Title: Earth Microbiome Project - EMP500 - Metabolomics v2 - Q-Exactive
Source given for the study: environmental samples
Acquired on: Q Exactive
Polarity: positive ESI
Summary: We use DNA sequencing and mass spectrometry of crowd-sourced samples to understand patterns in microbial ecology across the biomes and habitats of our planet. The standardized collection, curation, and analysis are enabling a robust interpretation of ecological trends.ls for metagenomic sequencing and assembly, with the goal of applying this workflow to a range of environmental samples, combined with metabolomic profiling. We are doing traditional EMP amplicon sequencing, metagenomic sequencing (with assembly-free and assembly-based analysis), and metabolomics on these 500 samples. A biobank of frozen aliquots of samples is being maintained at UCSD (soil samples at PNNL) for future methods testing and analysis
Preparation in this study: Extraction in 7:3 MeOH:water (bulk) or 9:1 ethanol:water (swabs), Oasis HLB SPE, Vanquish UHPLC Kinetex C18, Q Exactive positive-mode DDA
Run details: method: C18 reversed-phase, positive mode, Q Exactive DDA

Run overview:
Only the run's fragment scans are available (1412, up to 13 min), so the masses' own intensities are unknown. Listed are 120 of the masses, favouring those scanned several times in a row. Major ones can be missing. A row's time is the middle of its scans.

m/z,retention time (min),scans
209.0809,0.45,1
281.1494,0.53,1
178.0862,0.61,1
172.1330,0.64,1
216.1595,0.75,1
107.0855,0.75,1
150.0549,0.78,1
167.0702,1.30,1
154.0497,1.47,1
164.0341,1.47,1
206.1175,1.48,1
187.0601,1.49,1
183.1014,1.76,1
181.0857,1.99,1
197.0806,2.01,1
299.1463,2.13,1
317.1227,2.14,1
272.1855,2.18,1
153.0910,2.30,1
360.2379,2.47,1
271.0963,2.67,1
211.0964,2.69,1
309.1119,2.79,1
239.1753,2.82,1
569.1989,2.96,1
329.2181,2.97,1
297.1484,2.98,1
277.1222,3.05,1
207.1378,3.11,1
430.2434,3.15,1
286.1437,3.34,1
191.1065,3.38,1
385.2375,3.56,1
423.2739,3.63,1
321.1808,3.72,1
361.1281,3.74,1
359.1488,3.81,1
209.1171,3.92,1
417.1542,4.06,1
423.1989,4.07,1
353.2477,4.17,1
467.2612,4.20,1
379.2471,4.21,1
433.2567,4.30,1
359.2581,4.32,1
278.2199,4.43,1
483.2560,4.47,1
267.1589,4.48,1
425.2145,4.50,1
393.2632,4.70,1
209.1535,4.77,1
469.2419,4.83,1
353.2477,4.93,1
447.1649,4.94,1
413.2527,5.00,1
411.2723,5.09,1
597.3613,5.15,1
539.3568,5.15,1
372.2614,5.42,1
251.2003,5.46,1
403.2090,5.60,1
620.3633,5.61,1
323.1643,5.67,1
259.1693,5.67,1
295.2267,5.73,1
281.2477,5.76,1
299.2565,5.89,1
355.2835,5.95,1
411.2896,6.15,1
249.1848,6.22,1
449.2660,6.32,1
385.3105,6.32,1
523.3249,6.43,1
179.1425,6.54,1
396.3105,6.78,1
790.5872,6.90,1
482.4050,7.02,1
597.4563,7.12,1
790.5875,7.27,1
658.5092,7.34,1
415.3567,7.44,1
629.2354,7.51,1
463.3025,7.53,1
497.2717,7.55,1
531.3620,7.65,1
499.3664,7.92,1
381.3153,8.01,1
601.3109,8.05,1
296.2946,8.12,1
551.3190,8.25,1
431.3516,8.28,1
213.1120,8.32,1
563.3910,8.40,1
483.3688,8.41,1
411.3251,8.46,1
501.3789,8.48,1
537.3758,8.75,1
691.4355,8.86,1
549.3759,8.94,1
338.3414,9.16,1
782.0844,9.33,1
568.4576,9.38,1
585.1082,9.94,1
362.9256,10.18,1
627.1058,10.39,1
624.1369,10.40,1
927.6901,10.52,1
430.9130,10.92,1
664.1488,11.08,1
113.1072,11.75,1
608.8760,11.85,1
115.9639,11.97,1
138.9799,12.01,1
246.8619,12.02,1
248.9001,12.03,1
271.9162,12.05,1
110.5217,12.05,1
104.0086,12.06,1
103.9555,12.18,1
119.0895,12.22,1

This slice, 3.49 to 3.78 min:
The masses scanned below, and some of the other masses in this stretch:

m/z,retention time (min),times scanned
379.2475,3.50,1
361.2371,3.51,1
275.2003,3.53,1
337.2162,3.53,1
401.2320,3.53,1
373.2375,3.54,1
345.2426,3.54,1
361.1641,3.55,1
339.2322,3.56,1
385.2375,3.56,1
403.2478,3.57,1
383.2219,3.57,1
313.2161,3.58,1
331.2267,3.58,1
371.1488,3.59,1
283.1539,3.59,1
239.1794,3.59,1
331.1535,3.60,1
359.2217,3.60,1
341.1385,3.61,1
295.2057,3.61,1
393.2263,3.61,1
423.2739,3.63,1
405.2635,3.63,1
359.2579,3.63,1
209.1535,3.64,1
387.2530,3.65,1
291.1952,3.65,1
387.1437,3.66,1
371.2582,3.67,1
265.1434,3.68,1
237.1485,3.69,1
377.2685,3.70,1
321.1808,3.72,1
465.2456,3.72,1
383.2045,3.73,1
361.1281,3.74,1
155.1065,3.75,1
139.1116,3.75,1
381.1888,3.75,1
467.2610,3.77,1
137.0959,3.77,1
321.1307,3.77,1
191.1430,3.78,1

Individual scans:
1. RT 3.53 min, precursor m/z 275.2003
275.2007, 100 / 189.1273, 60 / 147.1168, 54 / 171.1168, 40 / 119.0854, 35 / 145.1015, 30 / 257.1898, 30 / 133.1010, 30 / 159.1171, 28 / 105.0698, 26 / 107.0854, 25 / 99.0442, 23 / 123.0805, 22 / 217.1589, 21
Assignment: Composition C18H27O2+; not identified further. Estimated probability 1.00.

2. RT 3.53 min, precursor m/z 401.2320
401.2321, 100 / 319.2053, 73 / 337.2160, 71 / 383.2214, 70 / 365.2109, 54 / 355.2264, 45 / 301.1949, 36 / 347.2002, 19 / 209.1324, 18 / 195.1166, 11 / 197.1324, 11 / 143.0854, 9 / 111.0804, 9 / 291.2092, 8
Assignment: Composition C24H33O5+; not identified further. Estimated probability 1.00. Likely class: Steroids and steroid derivatives.

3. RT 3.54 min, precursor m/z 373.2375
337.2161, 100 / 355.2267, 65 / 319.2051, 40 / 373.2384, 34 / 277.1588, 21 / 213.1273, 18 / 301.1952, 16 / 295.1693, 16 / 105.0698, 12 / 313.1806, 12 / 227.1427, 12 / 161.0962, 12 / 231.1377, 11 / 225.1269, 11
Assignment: Composition C23H33O4+; not identified further. Estimated probability 0.99.
Possible structures (probability): C=C(CCCO)C1(O)CCC2C3CCC45CC(=O)CCC4(O5)C3=CCC21C as [M+H]+ 0.06; CC(CC#CC1CC1)C(O)C=CC1C(O)CC(=O)C1CCCCCCC(=O)O as [M+H-H2O]+ 0.04; other 0.90

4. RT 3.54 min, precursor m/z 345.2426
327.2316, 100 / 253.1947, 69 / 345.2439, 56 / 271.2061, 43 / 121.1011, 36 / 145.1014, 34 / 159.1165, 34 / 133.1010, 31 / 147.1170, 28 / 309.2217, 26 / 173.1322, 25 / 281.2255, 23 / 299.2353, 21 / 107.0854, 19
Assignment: Composition C22H33O3+; not identified further. Estimated probability 1.00.
Possible structures (probability): Dinorhyocholic acid, CC(C(=O)O)C1CCC2C3C(O)C(O)C4CC(O)CCC4(C)C3CCC12C as [M+H-2H2O]+ 0.17; CC1C(=O)OC2CC3C4CCC5CC6OC6CC5(C)C4CCC3(C)C21 as [M+H]+ 0.09; CC1C(=O)OC2CC3C4CCC5CC(O)C(O)CC5(C)C4CCC3(C)C21 as [M+H-H2O]+ 0.07; CC(C(=O)O)C1CCC2C3CC(=O)C45CC4CCC5(C)C3CCC12C as [M+H]+ 0.04; CC1C(=O)OC2CC3C4CCC5CC(=O)CCC5(C)C4CCC3(C)C21 as [M+H]+ 0.04; other 0.59

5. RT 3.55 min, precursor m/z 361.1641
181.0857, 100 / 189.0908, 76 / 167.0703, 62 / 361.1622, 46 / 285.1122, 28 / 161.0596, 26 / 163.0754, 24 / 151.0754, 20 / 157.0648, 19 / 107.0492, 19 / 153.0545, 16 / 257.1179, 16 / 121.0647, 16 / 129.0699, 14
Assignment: Composition C20H25O6+; not identified further. Estimated probability 1.00.

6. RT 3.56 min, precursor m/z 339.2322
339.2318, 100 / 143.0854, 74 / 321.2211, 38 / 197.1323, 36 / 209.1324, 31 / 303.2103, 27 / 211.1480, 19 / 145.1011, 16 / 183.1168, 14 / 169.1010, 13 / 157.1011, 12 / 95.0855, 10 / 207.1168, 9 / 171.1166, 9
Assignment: Composition C23H31O2+; not identified further. Estimated probability 1.00.

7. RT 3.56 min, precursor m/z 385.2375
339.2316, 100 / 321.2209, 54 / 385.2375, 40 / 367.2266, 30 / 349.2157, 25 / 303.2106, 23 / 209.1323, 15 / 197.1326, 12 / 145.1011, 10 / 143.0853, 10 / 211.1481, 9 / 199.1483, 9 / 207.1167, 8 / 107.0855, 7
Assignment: Composition C24H33O4+; not identified further. Estimated probability 1.00. Likely class: Steroids and steroid derivatives.

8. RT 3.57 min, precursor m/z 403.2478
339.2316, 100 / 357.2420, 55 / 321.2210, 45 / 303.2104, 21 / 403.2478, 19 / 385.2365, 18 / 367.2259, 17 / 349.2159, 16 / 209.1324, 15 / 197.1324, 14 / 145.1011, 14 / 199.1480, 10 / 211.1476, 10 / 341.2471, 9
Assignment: C24H35O5+; most likely C24H34O5 as [M+H]+. No structure assigned. Estimated probability 0.90. Likely class: Steroids and steroid derivatives.
Possible structures for C24H34O5 [M+H]+ (probability): CC(CCC(=O)O)C1CCC2C3CC(=O)C4CC(=O)CCC4(C)C3CC(=O)C12C 0.08; Dehydrocholic acid, CC(CCC(=O)O)C1CCC2C3C(=O)CC4CC(=O)CCC4(C)C3CC(=O)C12C 0.06; other 0.86

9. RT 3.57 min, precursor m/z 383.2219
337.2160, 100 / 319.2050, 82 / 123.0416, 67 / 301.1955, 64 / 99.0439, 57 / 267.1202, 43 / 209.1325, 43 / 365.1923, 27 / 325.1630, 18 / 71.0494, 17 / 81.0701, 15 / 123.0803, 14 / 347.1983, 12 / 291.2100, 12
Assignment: Ion formula probably C24H31O4+. Estimated probability 0.81.

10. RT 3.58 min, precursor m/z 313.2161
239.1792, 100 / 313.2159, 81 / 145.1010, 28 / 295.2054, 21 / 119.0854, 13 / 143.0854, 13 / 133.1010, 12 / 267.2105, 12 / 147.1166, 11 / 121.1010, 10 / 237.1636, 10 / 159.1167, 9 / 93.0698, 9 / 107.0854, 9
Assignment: Composition C21H29O2+; not identified further. Estimated probability 0.99.

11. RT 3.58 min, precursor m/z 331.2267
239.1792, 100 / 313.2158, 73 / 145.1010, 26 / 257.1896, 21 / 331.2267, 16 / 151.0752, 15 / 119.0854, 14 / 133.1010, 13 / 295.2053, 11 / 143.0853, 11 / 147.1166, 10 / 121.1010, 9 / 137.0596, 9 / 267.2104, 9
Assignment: Composition C21H31O3+; not identified further. Estimated probability 0.98.
Possible structures for C21H32O4 [M+H-H2O]+ (probability): CC(C(=O)O)C1CCC2C(=CC=C3CC(O)CC(O)C3)CCCC21C 0.24; other 0.76

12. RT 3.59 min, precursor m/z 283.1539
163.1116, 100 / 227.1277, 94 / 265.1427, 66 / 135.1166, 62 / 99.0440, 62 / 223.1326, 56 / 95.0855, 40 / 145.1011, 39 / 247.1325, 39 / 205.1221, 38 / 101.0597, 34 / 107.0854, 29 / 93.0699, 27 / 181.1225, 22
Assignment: Composition C15H23O5+; not identified further. Estimated probability 1.00.

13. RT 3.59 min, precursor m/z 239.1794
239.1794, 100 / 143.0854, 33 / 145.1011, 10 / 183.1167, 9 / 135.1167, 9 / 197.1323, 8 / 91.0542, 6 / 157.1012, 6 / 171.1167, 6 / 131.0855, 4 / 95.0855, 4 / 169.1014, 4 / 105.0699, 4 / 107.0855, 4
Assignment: Composition C18H23+; not identified further. Estimated probability 0.98.

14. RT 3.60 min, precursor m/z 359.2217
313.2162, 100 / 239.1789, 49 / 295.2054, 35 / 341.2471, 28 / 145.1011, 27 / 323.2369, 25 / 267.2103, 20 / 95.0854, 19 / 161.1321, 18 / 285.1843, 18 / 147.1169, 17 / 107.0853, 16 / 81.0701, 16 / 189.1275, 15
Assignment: Composition C22H31O4+; not identified further. Estimated probability 0.99.

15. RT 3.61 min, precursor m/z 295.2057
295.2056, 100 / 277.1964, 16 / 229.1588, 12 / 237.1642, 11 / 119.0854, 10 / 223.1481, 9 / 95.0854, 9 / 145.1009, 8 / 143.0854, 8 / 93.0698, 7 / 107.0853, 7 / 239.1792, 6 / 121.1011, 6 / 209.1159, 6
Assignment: Ion formula probably C21H27O+. Estimated probability 0.80.

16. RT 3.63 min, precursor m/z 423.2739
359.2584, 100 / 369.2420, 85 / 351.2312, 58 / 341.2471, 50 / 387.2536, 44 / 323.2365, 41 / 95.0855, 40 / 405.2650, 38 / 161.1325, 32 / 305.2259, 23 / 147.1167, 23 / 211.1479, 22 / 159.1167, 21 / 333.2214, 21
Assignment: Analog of 3a-7,12-diketo-cholanic-acid (CC(CCC(=O)O)C1CCC2C3C(=O)CC4CC(O)CCC4(C)C3CC(=O)C12C); mass difference +18.0106, +H2O. That gives C24H39O6+. The formula is firmer than the structure.

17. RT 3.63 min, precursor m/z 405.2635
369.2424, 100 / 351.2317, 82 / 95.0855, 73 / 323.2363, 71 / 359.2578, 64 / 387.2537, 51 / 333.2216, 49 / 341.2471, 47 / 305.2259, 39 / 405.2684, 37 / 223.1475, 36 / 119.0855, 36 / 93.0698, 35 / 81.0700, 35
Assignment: Composition C24H37O5+; not identified further. Estimated probability 1.00. Likely class: Steroids and steroid derivatives.

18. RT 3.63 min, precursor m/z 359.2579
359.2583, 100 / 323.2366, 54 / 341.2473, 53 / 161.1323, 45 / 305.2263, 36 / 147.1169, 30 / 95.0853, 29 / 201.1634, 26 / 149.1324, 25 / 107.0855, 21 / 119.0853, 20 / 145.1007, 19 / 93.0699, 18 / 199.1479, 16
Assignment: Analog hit: Deoxycholic acid | CC(CCC(=O)O)C1CCC2C3CCC4CC(O)CCC4(C)C3CC(O)C12C | [M+H-H2O]+ | delta -16.0313 | -CH4. That gives C23H35O3+. The scaffold is a hypothesis.

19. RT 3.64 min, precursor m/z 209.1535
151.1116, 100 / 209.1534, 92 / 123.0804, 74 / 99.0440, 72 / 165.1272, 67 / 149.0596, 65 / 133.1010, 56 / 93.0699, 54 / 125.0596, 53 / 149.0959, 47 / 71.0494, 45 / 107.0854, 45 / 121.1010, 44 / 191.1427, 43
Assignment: Composition C13H21O2+; not identified further. Estimated probability 1.00.

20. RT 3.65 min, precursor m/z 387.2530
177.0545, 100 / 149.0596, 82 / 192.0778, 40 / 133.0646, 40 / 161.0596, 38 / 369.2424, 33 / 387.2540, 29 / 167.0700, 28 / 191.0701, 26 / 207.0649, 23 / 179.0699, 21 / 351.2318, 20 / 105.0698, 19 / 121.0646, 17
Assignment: Composition C24H35O4+; not identified further. Estimated probability 0.97.

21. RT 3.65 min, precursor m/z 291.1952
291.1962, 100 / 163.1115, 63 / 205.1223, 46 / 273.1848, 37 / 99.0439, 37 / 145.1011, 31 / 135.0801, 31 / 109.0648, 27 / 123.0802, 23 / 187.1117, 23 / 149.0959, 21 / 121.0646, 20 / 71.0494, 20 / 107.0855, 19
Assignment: Composition C18H27O3+; not identified further. Estimated probability 1.00.

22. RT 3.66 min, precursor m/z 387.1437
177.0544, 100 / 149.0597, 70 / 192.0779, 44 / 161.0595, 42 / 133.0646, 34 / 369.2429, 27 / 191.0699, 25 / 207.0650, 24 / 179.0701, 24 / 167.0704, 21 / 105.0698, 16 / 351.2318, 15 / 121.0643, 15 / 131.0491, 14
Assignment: Composition C21H23O7+; not identified further. Estimated probability 1.00.
Possible structures for C21H24O8 [M+H-H2O]+ (probability): COc1cc(C=CC=O)ccc1OC(CO)C(O)c1cc(OC)c(O)c(OC)c1 0.16; Nitidanin, COc1cc(C2Oc3cc(C=CCO)cc(OC)c3OC2CO)cc(OC)c1O 0.14; other 0.70

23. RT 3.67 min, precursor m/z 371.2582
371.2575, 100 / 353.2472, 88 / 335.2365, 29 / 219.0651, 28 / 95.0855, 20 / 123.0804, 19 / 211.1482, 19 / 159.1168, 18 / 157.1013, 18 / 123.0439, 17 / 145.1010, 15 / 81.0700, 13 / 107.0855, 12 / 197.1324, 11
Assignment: C24H35O3+; most likely C24H38O5 as [M+H-2H2O]+. No structure assigned. Estimated probability 0.77. Likely class: Steroids and steroid derivatives.
Possible structures for C24H38O5 [M+H-2H2O]+ (probability): CC(CCC(=O)O)C1CCC2C3C(=CC(O)C12C)C1(C)CCC(O)CC1CC3O 0.12; CC(CCC(=O)O)C1CCC2C3C(=O)C(O)C4CC(O)CCC4(C)C3CCC12C 0.10; CC(CCC(=O)O)C1CCC2C3C(O)C=C4CC(O)CCC4(C)C3C(O)CC12C 0.03; other 0.75

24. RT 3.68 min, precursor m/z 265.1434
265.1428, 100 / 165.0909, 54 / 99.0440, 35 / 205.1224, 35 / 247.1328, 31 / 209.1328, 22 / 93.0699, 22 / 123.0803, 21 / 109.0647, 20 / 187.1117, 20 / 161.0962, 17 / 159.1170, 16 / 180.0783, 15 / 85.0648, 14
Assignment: Composition C15H21O4+; not identified further. Estimated probability 1.00.

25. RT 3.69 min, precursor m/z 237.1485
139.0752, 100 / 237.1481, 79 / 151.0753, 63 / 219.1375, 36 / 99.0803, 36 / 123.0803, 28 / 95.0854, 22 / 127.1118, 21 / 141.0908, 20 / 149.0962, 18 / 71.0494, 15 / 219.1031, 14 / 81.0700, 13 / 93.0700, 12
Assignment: Composition C14H21O3+; not identified further. Estimated probability 1.00.

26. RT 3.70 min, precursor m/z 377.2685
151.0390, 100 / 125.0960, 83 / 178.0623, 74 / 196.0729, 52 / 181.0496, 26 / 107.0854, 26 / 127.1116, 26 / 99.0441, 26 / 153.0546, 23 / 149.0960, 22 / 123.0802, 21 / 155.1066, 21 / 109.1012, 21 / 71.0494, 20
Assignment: Composition C23H37O4+; not identified further. Estimated probability 1.00.

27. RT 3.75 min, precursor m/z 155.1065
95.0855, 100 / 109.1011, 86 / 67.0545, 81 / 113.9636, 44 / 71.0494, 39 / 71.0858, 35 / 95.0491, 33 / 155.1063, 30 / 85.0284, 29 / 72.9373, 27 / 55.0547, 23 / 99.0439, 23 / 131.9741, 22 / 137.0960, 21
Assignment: Composition C9H15O2+; not identified further. Estimated probability 1.00.

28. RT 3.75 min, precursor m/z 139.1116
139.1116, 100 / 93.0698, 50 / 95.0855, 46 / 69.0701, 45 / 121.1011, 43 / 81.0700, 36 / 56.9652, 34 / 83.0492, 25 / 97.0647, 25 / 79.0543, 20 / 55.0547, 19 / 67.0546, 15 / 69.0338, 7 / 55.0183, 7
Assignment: Composition C9H15O+; not identified further. Estimated probability 1.00.

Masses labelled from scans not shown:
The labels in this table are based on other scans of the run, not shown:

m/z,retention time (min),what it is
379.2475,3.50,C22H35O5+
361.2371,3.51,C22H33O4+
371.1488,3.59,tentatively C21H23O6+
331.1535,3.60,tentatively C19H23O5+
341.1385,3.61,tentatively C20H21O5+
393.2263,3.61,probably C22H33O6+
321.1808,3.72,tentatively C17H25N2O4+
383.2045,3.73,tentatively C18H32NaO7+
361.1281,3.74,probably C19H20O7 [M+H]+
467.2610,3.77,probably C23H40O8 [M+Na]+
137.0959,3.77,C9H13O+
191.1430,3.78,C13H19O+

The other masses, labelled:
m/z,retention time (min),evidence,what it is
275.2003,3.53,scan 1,C18H27O2+
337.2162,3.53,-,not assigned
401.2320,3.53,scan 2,C24H33O5+
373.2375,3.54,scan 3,C23H33O4+
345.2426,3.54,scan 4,C22H33O3+
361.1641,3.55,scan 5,C20H25O6+
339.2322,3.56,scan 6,C23H31O2+
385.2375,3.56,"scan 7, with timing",probably [M+H-H2O]+ of the molecule that gives 403.2478 (C24H34O5)
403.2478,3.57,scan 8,probably C24H34O5 [M+H]+
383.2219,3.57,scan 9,tentatively C24H31O4+
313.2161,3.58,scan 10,C21H29O2+
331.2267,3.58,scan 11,C21H31O3+
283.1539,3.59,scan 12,C15H23O5+
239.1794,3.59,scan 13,C18H23+
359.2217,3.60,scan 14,C22H31O4+
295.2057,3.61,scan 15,tentatively C21H27O+
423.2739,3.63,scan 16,C24H39O6+
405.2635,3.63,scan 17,C24H37O5+
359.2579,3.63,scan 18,C23H35O3+
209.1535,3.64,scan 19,C13H21O2+
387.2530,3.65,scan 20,C24H35O4+
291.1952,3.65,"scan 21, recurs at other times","C18H27O3+ (perhaps background, or a peak's tail)"
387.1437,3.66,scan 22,C21H23O7+
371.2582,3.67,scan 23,probably C24H38O5 [M+H-2H2O]+
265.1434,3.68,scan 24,C15H21O4+
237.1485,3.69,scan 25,C14H21O3+
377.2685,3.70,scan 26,C23H37O4+
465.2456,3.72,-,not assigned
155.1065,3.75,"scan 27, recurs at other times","C9H15O2+ (perhaps background, or a peak's tail)"
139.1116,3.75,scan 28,C9H15O+
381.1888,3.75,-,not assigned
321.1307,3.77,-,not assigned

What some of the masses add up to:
- At 3.57 min, 2 masses probably come from one molecule, C24H34O5: 403.2478 [M+H]+ and 385.2375 [M+H-H2O]+.